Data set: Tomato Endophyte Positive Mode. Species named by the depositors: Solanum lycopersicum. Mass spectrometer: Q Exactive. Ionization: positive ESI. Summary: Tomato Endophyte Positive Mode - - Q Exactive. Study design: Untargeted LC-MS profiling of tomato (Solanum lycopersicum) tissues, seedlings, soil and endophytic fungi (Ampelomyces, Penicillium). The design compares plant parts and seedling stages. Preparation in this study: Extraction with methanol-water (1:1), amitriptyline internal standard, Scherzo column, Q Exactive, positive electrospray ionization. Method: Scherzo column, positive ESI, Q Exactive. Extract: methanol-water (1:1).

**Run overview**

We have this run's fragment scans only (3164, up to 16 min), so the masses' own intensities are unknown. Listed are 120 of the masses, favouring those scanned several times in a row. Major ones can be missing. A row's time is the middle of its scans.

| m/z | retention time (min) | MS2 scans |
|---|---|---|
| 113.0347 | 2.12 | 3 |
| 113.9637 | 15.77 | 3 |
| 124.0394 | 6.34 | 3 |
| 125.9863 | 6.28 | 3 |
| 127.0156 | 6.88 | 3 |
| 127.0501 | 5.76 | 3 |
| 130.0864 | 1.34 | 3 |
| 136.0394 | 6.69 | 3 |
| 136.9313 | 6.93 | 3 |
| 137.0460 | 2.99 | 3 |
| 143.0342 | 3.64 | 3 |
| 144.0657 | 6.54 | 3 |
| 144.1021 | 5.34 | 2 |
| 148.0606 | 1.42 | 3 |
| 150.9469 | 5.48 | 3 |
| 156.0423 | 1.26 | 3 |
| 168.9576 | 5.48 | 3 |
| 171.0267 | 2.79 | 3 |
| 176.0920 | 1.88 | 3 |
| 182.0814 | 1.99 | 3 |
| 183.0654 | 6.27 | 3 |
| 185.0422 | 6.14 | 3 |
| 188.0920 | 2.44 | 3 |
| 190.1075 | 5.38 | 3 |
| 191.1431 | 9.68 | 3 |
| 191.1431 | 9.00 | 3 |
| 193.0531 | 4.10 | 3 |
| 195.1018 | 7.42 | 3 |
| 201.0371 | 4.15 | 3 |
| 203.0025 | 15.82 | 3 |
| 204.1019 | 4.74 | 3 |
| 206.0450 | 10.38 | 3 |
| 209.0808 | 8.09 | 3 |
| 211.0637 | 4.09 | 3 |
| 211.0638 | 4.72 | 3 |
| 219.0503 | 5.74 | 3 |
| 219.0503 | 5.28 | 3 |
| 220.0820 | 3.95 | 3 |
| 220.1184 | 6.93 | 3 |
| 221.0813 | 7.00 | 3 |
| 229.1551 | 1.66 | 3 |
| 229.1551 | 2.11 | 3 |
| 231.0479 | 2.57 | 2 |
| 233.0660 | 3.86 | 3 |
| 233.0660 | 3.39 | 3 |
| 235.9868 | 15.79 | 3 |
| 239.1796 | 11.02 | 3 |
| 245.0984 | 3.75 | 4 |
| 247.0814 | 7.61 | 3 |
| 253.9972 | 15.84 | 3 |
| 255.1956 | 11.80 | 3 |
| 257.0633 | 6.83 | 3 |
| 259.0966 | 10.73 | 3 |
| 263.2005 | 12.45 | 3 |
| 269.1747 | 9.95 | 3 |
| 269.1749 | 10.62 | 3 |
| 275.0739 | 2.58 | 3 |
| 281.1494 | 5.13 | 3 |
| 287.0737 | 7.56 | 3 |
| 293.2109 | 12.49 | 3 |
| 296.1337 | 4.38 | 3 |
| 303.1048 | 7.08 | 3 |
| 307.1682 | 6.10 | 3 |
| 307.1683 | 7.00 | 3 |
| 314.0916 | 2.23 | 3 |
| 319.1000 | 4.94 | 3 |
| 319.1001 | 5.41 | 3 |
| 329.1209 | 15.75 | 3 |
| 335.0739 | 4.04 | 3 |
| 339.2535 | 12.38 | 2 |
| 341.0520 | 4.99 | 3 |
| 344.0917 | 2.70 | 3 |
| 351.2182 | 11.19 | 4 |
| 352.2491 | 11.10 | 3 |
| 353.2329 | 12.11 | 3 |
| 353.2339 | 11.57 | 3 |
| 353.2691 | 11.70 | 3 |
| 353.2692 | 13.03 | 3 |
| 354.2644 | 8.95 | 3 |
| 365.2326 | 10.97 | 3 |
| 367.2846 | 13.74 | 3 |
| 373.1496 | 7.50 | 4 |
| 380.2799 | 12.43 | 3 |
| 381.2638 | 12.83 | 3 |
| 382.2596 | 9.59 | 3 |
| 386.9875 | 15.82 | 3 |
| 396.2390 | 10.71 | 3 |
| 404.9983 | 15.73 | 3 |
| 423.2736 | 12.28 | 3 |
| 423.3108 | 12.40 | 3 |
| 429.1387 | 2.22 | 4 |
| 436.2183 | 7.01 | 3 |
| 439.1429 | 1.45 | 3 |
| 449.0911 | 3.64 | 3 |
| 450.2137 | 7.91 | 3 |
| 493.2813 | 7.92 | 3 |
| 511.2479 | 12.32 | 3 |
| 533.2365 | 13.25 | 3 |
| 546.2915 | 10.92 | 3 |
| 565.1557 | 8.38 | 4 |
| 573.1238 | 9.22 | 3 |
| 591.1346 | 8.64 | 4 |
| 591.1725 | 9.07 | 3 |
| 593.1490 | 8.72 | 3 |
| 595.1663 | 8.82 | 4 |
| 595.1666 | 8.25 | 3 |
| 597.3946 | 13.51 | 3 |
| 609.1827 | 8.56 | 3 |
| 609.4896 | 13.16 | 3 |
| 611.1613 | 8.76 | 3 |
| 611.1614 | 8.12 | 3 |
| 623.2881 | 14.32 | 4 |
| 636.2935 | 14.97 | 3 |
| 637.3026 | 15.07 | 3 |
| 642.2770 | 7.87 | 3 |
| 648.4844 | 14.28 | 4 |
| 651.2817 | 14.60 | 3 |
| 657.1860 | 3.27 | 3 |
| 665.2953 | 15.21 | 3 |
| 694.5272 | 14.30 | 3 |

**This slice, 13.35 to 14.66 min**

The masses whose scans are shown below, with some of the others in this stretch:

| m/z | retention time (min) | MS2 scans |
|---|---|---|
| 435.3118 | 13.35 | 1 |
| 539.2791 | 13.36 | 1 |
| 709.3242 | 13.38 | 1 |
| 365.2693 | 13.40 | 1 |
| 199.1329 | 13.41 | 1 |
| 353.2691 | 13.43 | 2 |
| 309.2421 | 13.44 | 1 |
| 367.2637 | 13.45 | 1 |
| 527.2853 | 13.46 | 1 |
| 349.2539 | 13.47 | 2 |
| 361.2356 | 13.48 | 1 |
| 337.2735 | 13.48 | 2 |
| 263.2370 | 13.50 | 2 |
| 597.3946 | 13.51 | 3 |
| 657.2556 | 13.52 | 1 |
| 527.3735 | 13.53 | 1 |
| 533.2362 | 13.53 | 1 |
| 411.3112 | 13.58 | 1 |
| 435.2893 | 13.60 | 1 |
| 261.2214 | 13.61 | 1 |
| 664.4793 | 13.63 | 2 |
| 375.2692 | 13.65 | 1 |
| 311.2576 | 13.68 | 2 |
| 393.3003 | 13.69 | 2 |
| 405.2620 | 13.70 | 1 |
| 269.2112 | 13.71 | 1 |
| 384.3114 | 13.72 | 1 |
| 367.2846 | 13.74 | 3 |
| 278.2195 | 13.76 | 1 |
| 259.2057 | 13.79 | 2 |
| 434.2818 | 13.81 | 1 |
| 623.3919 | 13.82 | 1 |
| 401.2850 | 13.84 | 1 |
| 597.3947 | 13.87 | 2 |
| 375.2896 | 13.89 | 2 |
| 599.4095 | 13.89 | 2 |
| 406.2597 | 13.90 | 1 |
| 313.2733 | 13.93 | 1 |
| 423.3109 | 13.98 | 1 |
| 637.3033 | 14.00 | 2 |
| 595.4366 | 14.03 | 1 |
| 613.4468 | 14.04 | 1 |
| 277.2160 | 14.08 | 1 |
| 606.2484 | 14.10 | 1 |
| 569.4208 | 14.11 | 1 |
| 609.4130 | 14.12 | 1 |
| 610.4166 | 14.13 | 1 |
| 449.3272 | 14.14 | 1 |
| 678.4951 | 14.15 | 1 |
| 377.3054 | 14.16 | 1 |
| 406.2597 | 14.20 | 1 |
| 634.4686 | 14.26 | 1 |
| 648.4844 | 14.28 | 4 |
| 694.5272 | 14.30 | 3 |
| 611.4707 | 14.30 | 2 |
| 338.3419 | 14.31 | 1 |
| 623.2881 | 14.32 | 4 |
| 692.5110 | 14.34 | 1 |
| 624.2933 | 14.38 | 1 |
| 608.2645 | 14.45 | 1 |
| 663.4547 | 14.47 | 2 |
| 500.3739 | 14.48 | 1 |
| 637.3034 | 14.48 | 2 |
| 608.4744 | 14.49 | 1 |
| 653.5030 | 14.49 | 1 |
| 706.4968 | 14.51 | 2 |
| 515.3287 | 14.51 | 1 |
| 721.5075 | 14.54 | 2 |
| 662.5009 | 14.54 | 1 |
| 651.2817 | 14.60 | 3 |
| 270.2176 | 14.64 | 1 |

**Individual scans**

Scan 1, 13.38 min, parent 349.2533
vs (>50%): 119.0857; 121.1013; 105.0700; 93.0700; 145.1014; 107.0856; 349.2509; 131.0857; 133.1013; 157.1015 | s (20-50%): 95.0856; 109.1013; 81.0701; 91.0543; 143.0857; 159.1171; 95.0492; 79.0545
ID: Tentative formulas, best first: C25H33O+ 0.86. Under C25H33O+: fragment formulas: 159.1171 C12H15+, 157.1015 C12H13+, 145.1014 C11H13+, 143.0857 C11H11+, 133.1013 C10H13+, 131.0857 C10H11+, 121.1013 C9H13+, 119.0857 C9H11+, 109.1013 C8H13+, 107.0856 C8H11+, 105.0700 C8H9+, 95.0856 C7H11+, 95.0492 C6H7O+, 93.0700 C7H9+, 91.0543 C7H7+, 81.0701 C6H9+, 79.0545 C6H7+. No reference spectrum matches.

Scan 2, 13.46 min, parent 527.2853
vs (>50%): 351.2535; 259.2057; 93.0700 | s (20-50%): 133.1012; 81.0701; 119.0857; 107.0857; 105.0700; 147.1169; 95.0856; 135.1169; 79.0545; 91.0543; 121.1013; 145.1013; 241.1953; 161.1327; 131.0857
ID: The ion is C27H43O10+.
Assigned peaks: 79.0545 C6H7+ | 81.0701 C6H9+ | 91.0543 C7H7+ | 93.0700 C7H9+ | 95.0856 C7H11+ | 105.0700 C8H9+ | 107.0857 C8H11+ | 119.0857 C9H11+ | 121.1013 C9H13+ | 131.0857 C10H11+ | 133.1012 C10H13+ | 135.1169 C10H15+ | 145.1013 C11H13+ | 147.1169 C11H15+ | 161.1327 C12H17+ | 241.1953 C18H25+ | 259.2057 C18H27O+ | 351.2535 C21H35O4+

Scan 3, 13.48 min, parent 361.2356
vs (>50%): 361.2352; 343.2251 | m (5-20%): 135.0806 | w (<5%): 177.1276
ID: C20H34NaO4+; most likely C20H34O4 as [M+Na]+. No structure assigned.
Assigned peaks: 135.0806 C9H11O+ | 177.1276 C12H17O+ | 343.2251 C20H32NaO3+ (loss of H2O) | 361.2352 C20H34NaO4+ precursor

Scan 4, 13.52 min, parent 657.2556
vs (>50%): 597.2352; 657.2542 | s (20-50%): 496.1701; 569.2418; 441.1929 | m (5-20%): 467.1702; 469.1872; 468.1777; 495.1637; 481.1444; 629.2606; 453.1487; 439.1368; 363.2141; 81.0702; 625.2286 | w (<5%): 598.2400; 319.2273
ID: The ion is C35H37N4O9+. Likely class: Tetrapyrroles and derivatives.
Assigned peaks: 81.0702 C6H9+ | 453.1487 C32H21O3+ | 468.1777 C24H26N3O7+ | 481.1444 C33H21O4+ | 496.1701 C25H26N3O8+ | 597.2352 C33H33N4O7+ (loss of C2H4O2) | 625.2286 C34H33N4O8+ (loss of CH4O) | 629.2606 C34H37N4O8+ (loss of CO) | 657.2542 C35H37N4O9+ precursor

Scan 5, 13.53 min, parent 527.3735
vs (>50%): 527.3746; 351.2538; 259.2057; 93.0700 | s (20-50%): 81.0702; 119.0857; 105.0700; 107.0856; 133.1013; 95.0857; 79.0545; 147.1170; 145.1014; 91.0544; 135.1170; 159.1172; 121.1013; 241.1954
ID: The ion is C33H51O5+.
Assigned peaks: 79.0545 C6H7+ | 81.0702 C6H9+ | 91.0544 C7H7+ | 93.0700 C7H9+ | 95.0857 C7H11+ | 105.0700 C8H9+ | 107.0856 C8H11+ | 119.0857 C9H11+ | 121.1013 C9H13+ | 133.1013 C10H13+ | 135.1170 C10H15+ | 145.1014 C11H13+ | 147.1170 C11H15+ | 159.1172 C12H15+ | 241.1954 C18H25+ | 259.2057 C18H27O+ | 351.2538 C21H35O4+ | 527.3746 C33H51O5+ precursor

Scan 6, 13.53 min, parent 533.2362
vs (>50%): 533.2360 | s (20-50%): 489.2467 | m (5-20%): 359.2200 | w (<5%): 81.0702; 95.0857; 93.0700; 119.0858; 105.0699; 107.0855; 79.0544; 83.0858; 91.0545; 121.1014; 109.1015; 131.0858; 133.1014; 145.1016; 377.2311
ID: C26H38NaO10+; most likely C26H38O10 as [M+Na]+. No structure assigned.
Assigned peaks: 79.0544 C6H7+ | 81.0702 C6H9+ | 83.0858 C6H11+ | 91.0545 C7H7+ | 93.0700 C7H9+ | 95.0857 C7H11+ | 105.0699 C8H9+ | 107.0855 C8H11+ | 109.1015 C8H13+ | 119.0858 C9H11+ | 121.1014 C9H13+ | 131.0858 C10H11+ | 133.1014 C10H13+ | 145.1016 C11H13+ | 359.2200 C20H32NaO4+ | 489.2467 C25H38NaO8+ (loss of CO2) | 533.2360 C26H38NaO10+ precursor

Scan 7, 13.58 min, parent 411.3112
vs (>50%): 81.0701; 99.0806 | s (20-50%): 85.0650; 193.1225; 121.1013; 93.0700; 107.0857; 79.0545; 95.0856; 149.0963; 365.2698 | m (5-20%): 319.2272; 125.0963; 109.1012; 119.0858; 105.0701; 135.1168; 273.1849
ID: The ion is C24H43O5+. This ion alone may not settle the call.
Assigned peaks: 79.0545 C6H7+ | 81.0701 C6H9+ | 85.0650 C5H9O+ | 93.0700 C7H9+ | 95.0856 C7H11+ | 99.0806 C6H11O+ | 105.0701 C8H9+ | 107.0857 C8H11+ | 109.1012 C8H13+ | 119.0858 C9H11+ | 121.1013 C9H13+ | 125.0963 C8H13O+ | 135.1168 C10H15+ | 149.0963 C10H13O+ | 193.1225 C12H17O2+ | 365.2698 C22H37O4+ (loss of C2H6O)

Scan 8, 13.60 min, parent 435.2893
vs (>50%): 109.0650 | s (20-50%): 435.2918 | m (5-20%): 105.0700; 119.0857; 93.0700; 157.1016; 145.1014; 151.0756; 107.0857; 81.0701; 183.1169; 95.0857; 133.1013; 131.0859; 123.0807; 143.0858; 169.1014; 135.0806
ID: The ion is C29H39O3+.
Assigned peaks: 81.0701 C6H9+ | 93.0700 C7H9+ | 95.0857 C7H11+ | 105.0700 C8H9+ | 107.0857 C8H11+ | 109.0650 C7H9O+ | 119.0857 C9H11+ | 123.0807 C8H11O+ | 131.0859 C10H11+ | 133.1013 C10H13+ | 135.0806 C9H11O+ | 143.0858 C11H11+ | 145.1014 C11H13+ | 151.0756 C9H11O2+ | 157.1016 C12H13+ | 169.1014 C13H13+ | 183.1169 C14H15+ | 435.2918 C29H39O3+ precursor

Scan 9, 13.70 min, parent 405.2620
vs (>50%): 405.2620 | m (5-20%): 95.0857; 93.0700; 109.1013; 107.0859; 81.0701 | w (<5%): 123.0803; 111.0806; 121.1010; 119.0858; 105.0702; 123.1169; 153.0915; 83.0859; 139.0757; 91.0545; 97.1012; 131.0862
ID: The ion is C24H37O5+.
Assigned peaks: 81.0701 C6H9+ | 83.0859 C6H11+ | 91.0545 C7H7+ | 93.0700 C7H9+ | 95.0857 C7H11+ | 97.1012 C7H13+ | 105.0702 C8H9+ | 107.0859 C8H11+ | 109.1013 C8H13+ | 111.0806 C7H11O+ | 119.0858 C9H11+ | 121.1010 C9H13+ | 123.0803 C8H11O+ | 123.1169 C9H15+ | 131.0862 C10H11+ | 139.0757 C8H11O2+ | 153.0915 C9H13O2+ | 405.2620 C24H37O5+ precursor

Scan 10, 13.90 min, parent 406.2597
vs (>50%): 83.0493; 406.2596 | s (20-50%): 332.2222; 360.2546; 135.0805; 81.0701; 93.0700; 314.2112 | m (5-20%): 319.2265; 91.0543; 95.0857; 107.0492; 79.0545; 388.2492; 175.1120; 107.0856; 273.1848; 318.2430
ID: Best ion formula, uncertain: C23H36NO5+.
Assigned peaks: 79.0545 C6H7+ | 81.0701 C6H9+ | 83.0493 C5H7O+ | 91.0543 C7H7+ | 93.0700 C7H9+ | 95.0857 C7H11+ | 107.0492 C7H7O+ | 107.0856 C8H11+ | 135.0805 C9H11O+ | 175.1120 C12H15O+ | 273.1848 C18H25O2+ | 314.2112 C20H28NO2+ (loss of C3H8O3) | 318.2430 C20H32NO2+ (loss of C3H4O3) | 319.2265 C20H31O3+ (loss of C3H5NO2) | 332.2222 C20H30NO3+ (loss of C3H6O2) | 360.2546 C22H34NO3+ (loss of CH2O2) | 388.2492 C23H34NO4+ (loss of H2O) | 406.2596 C23H36NO5+ precursor

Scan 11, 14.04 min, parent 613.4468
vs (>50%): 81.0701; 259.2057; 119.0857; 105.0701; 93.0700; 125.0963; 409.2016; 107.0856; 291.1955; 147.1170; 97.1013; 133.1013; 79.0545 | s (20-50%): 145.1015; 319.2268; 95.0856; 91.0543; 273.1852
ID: Best ion formula, uncertain: C38H61O6+.
Assigned peaks: 79.0545 C6H7+ | 81.0701 C6H9+ | 91.0543 C7H7+ | 93.0700 C7H9+ | 95.0856 C7H11+ | 97.1013 C7H13+ | 105.0701 C8H9+ | 107.0856 C8H11+ | 119.0857 C9H11+ | 125.0963 C8H13O+ | 133.1013 C10H13+ | 145.1015 C11H13+ | 147.1170 C11H15+ | 259.2057 C18H27O+ | 273.1852 C18H25O2+ | 291.1955 C18H27O3+ | 319.2268 C20H31O3+

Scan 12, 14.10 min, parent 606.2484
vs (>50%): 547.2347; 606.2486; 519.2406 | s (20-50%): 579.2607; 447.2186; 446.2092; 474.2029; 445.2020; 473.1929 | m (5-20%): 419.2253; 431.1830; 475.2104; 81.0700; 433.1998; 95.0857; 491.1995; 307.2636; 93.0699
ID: By mass alone: 95.0857 C7H11+, 93.0699 C7H9+, 81.0700 C6H9+. Formula: undetermined. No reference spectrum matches.

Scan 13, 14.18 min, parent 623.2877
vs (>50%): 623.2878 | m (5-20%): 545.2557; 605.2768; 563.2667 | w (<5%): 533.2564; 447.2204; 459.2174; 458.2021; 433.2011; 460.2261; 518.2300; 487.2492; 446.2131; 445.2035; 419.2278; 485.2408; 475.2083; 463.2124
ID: C36H39N4O6+; most likely C36H38N4O6 as [M+H]+. No structure assigned.
Assigned peaks: 419.2278 C21H31N4O5+ | 446.2131 C31H28NO2+ | 485.2408 C25H33N4O6+ | 518.2300 C29H32N3O6+ | 533.2564 C33H33N4O3+ (loss of C3H6O3) | 545.2557 C34H33N4O3+ (loss of C2H6O3) | 563.2667 C34H35N4O4+ (loss of C2H4O2) | 605.2768 C36H37N4O5+ (loss of H2O) | 623.2878 C36H39N4O6+ precursor

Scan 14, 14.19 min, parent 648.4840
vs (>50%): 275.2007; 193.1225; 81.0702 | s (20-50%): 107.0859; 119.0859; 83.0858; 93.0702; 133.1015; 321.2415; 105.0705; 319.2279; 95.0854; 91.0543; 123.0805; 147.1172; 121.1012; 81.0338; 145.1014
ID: Tentative formulas, best first: C38H66NO7+ 0.84. Under C38H66NO7+: fragments: 321.2415 C20H33O3+, 319.2279 C20H31O3+, 275.2007 C18H27O2+, 193.1225 C12H17O2+, 147.1172 C11H15+, 145.1014 C11H13+, 133.1015 C10H13+, 123.0805 C8H11O+, 121.1012 C9H13+, 119.0859 C9H11+, 107.0859 C8H11+, 105.0705 C8H9+, 95.0854 C7H11+, 93.0702 C7H9+, 91.0543 C7H7+, 83.0858 C6H11+, 81.0702 C6H9+, 81.0338 C5H5O+. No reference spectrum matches.

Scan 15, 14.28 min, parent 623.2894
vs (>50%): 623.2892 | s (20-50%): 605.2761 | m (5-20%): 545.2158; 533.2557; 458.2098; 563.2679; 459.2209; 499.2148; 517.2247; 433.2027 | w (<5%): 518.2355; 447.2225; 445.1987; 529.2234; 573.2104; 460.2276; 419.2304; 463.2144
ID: Best ion formula, uncertain: C36H39N4O6+. A better scan would help confirm this.
Assigned peaks: 419.2304 C21H31N4O5+ | 445.1987 C26H27N3O4+• | 447.2225 C22H31N4O6+ | 459.2209 C32H29NO2+• | 460.2276 C32H30NO2+ | 463.2144 C29H27N4O2+ | 499.2148 C34H29NO3+• | 517.2247 C32H29N4O3+ | 518.2355 C34H32NO4+ | 529.2234 C33H29N4O3+ | 533.2557 C33H33N4O3+ (loss of C3H6O3) | 605.2761 C36H37N4O5+ (loss of H2O) | 623.2892 C36H39N4O6+ precursor

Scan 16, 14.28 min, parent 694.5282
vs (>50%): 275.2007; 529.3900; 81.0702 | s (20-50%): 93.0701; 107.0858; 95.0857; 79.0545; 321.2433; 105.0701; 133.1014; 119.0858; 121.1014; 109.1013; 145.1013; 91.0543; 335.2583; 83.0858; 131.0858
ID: Best ion formula, uncertain: C40H72NO8+. A better scan would help confirm this.
Assigned peaks: 79.0545 C6H7+ | 81.0702 C6H9+ | 83.0858 C6H11+ | 91.0543 C7H7+ | 93.0701 C7H9+ | 95.0857 C7H11+ | 105.0701 C8H9+ | 107.0858 C8H11+ | 109.1013 C8H13+ | 119.0858 C9H11+ | 121.1014 C9H13+ | 131.0858 C10H11+ | 133.1014 C10H13+ | 145.1013 C11H13+ | 275.2007 C18H27O2+ | 321.2433 C20H33O3+ | 335.2583 C21H35O3+

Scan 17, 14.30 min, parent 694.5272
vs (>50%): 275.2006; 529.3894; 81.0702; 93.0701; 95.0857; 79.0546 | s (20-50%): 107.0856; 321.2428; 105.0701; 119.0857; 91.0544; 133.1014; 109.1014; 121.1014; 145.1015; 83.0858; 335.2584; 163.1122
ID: Best ion formula, uncertain: C40H72NO8+. A better scan would help confirm this.
Assigned peaks: 79.0546 C6H7+ | 81.0702 C6H9+ | 83.0858 C6H11+ | 91.0544 C7H7+ | 93.0701 C7H9+ | 95.0857 C7H11+ | 105.0701 C8H9+ | 107.0856 C8H11+ | 109.1014 C8H13+ | 119.0857 C9H11+ | 121.1014 C9H13+ | 133.1014 C10H13+ | 145.1015 C11H13+ | 163.1122 C11H15O+ | 275.2006 C18H27O2+ | 321.2428 C20H33O3+ | 335.2584 C21H35O3+

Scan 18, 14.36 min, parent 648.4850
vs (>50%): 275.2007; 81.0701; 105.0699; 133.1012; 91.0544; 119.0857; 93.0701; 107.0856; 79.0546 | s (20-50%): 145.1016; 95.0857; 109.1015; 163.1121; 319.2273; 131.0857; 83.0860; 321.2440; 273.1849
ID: Tentative formulas, best first: C38H66NO7+ 0.59. Under C38H66NO7+: assigned ions: 321.2440 C20H33O3+, 319.2273 C20H31O3+, 275.2007 C18H27O2+, 273.1849 C18H25O2+, 163.1121 C11H15O+, 145.1016 C11H13+, 133.1012 C10H13+, 131.0857 C10H11+, 119.0857 C9H11+, 109.1015 C8H13+, 107.0856 C8H11+, 105.0699 C8H9+, 95.0857 C7H11+, 93.0701 C7H9+, 91.0544 C7H7+, 83.0860 C6H11+, 81.0701 C6H9+, 79.0546 C6H7+. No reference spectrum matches.

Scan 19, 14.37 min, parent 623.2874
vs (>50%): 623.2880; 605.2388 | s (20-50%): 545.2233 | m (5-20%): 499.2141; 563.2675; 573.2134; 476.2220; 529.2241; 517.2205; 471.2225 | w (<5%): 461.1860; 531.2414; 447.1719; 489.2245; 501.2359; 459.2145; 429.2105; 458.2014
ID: The ion is C36H39N4O6+. A better scan would help confirm this.

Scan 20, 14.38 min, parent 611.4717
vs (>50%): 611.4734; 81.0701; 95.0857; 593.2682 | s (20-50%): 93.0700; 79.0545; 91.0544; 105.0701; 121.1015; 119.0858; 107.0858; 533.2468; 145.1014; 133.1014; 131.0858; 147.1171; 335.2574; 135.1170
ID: By mass alone: 147.1171 C11H15+, 145.1014 C11H13+, 135.1170 C10H15+, 133.1014 C10H13+, 131.0858 C10H11+, 121.1015 C9H13+, 119.0858 C9H11+, 107.0858 C8H11+, 105.0701 C8H9+, 95.0857 C7H11+, 93.0700 C7H9+, 91.0544 C7H7+, 81.0701 C6H9+, 79.0545 C6H7+. Possible markers: 91.0544 (benzyl or tropylium). Formula: undetermined. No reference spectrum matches.

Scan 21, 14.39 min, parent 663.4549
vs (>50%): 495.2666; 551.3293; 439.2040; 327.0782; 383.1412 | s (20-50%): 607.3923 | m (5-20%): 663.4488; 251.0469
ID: Precursor loses C4H8 to 607.3923. Tentative formulas, best first: C42H64O4P+ 0.48. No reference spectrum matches.

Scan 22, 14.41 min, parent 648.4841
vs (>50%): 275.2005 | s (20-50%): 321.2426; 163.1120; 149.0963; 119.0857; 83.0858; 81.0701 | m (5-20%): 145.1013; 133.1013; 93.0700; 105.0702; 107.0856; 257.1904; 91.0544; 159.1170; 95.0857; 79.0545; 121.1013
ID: Tentative formulas, best first: C38H66NO7+ 0.84. Under C38H66NO7+: assigned ions: 321.2426 C20H33O3+, 275.2005 C18H27O2+, 257.1904 C18H25O+, 163.1120 C11H15O+, 159.1170 C12H15+, 149.0963 C10H13O+, 145.1013 C11H13+, 133.1013 C10H13+, 121.1013 C9H13+, 119.0857 C9H11+, 107.0856 C8H11+, 105.0702 C8H9+, 95.0857 C7H11+, 93.0700 C7H9+, 91.0544 C7H7+, 83.0858 C6H11+, 81.0701 C6H9+, 79.0545 C6H7+. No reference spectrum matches.

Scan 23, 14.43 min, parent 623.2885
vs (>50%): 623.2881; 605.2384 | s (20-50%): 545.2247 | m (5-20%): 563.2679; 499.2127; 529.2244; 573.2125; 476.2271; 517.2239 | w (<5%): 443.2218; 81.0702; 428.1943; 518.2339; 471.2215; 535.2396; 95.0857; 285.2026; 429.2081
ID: Best ion formula, uncertain: C36H39N4O6+. A better scan would help confirm this.

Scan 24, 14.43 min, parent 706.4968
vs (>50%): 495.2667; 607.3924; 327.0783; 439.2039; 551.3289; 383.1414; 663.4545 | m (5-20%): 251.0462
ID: Tentative formulas, best first: C44H69NO4P+ 0.10. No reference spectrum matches.

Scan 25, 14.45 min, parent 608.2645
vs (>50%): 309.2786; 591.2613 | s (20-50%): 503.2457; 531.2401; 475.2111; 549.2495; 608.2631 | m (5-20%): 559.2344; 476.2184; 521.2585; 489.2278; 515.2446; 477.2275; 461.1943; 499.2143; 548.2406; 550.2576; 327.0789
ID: Formula: undetermined. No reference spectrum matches.

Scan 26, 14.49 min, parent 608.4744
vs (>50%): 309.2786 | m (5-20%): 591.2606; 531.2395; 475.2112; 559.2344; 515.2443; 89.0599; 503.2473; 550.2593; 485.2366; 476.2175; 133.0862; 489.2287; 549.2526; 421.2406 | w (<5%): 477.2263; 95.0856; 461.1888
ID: C32H66NO9+; most likely C32H62O9 as [M+NH4]+. No structure assigned. Likely class: Fatty Acyls. A better scan would help confirm this.
Assigned peaks: 95.0856 C7H11+ | 309.2786 C20H37O2+
Candidates for C32H62O9 [M+NH4]+, with the chance of each: CCCCCCCCC=CCCCCCCCC(=O)OCCOCCOCCOCCOCCOCCOCCO (in silico), p=19% | not listed, p=81%

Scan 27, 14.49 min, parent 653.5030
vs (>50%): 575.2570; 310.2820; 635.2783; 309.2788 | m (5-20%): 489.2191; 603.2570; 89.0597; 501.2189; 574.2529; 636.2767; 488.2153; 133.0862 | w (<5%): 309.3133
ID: By mass alone: 133.0862 C6H13O3+, 89.0597 C4H9O2+. Formula: undetermined. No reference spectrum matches.

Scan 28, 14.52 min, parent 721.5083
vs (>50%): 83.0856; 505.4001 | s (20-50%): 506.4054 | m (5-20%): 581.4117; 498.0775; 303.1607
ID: Best ion formula, uncertain: C44H70N2O4P+. This ion alone may not settle the call.

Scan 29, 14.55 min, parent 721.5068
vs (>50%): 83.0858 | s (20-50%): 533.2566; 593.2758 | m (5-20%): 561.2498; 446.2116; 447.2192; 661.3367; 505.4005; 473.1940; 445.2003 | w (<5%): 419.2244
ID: Best ion formula, uncertain: C44H70N2O4P+. This ion alone may not settle the call.

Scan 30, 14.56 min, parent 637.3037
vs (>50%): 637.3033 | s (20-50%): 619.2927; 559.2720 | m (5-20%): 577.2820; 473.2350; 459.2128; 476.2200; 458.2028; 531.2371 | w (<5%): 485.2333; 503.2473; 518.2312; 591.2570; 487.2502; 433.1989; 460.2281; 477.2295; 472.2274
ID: Best ion formula, uncertain: C37H41N4O6+. A better scan would help confirm this.
Assigned peaks: 460.2281 C32H30NO2+ | 472.2274 C33H30NO2+ | 503.2473 C34H33NO3+• | 531.2371 C30H33N3O6+• | 559.2720 C35H35N4O3+ (loss of C2H6O3) | 577.2820 C35H37N4O4+ (loss of C2H4O2) | 619.2927 C37H39N4O5+ (loss of H2O) | 637.3033 C37H41N4O6+ precursor

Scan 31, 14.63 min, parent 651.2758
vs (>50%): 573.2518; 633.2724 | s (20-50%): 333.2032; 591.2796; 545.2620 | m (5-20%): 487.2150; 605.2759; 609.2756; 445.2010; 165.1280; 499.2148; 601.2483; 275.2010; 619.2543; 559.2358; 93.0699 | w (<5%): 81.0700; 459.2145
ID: By mass alone: 165.1280 C11H17O+, 93.0699 C7H9+. Formula: undetermined. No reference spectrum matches.

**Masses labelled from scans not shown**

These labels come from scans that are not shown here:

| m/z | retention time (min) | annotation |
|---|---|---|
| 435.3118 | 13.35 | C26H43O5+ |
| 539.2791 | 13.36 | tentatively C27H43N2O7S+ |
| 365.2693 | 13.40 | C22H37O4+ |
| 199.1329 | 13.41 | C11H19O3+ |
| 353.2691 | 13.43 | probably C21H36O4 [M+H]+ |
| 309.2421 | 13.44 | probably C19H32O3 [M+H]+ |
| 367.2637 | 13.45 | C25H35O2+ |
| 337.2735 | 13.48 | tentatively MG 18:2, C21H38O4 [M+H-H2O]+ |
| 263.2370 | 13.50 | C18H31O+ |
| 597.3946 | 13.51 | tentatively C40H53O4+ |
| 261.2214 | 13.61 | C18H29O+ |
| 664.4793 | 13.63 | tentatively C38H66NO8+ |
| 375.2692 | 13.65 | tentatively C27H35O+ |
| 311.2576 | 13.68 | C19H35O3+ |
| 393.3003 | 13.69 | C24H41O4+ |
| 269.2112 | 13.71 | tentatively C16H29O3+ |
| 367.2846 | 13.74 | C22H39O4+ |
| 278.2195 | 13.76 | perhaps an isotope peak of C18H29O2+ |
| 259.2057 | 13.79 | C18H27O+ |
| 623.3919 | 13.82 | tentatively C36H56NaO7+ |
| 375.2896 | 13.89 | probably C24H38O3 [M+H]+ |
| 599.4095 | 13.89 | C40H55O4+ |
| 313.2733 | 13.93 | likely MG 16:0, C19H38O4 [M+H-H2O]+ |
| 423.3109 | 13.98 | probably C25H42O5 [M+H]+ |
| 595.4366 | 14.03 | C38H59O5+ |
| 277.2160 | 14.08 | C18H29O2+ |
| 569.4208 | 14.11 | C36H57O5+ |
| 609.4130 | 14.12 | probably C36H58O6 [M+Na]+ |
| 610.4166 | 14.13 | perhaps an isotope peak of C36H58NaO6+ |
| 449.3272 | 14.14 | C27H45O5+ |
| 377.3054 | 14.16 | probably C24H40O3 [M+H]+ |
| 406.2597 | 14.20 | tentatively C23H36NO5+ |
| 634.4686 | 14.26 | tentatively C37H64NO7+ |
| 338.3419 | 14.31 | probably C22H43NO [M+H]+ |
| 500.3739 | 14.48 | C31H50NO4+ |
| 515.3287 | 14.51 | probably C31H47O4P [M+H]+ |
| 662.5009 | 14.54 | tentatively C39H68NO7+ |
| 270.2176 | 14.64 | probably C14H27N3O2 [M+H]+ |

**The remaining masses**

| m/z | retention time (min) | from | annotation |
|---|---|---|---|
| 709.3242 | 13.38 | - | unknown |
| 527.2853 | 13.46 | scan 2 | C27H43O10+ |
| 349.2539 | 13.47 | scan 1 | unknown |
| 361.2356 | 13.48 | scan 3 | probably C20H34O4 [M+Na]+ |
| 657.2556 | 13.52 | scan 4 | C35H37N4O9+ |
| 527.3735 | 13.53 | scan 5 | C33H51O5+ |
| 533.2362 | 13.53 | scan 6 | probably C26H38O10 [M+Na]+ |
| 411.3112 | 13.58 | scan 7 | probably C24H43O5+ |
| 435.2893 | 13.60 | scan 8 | C29H39O3+ |
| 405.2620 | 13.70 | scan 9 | C24H37O5+ |
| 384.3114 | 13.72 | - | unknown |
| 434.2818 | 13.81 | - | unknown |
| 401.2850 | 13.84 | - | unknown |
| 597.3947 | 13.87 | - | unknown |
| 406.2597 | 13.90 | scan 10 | tentatively C23H36NO5+ |
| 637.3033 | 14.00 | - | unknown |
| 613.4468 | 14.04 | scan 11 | tentatively C38H61O6+ |
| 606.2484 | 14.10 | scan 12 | unknown |
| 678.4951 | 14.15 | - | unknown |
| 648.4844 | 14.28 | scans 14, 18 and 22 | unknown |
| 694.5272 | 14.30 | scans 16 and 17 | tentatively C40H72NO8+ |
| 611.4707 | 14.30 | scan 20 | unknown |
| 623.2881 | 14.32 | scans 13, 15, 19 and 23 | probably C36H38N4O6 [M+H]+ |
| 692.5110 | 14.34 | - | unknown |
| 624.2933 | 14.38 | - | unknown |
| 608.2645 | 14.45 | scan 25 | unknown |
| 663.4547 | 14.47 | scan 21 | unknown |
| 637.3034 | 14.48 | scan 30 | tentatively C37H41N4O6+ |
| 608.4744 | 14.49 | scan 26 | probably C32H62O9 [M+NH4]+ |
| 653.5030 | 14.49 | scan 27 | unknown |
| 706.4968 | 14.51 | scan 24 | unknown |
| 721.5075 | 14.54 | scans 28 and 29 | tentatively C44H70N2O4P+ |
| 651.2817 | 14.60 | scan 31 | unknown |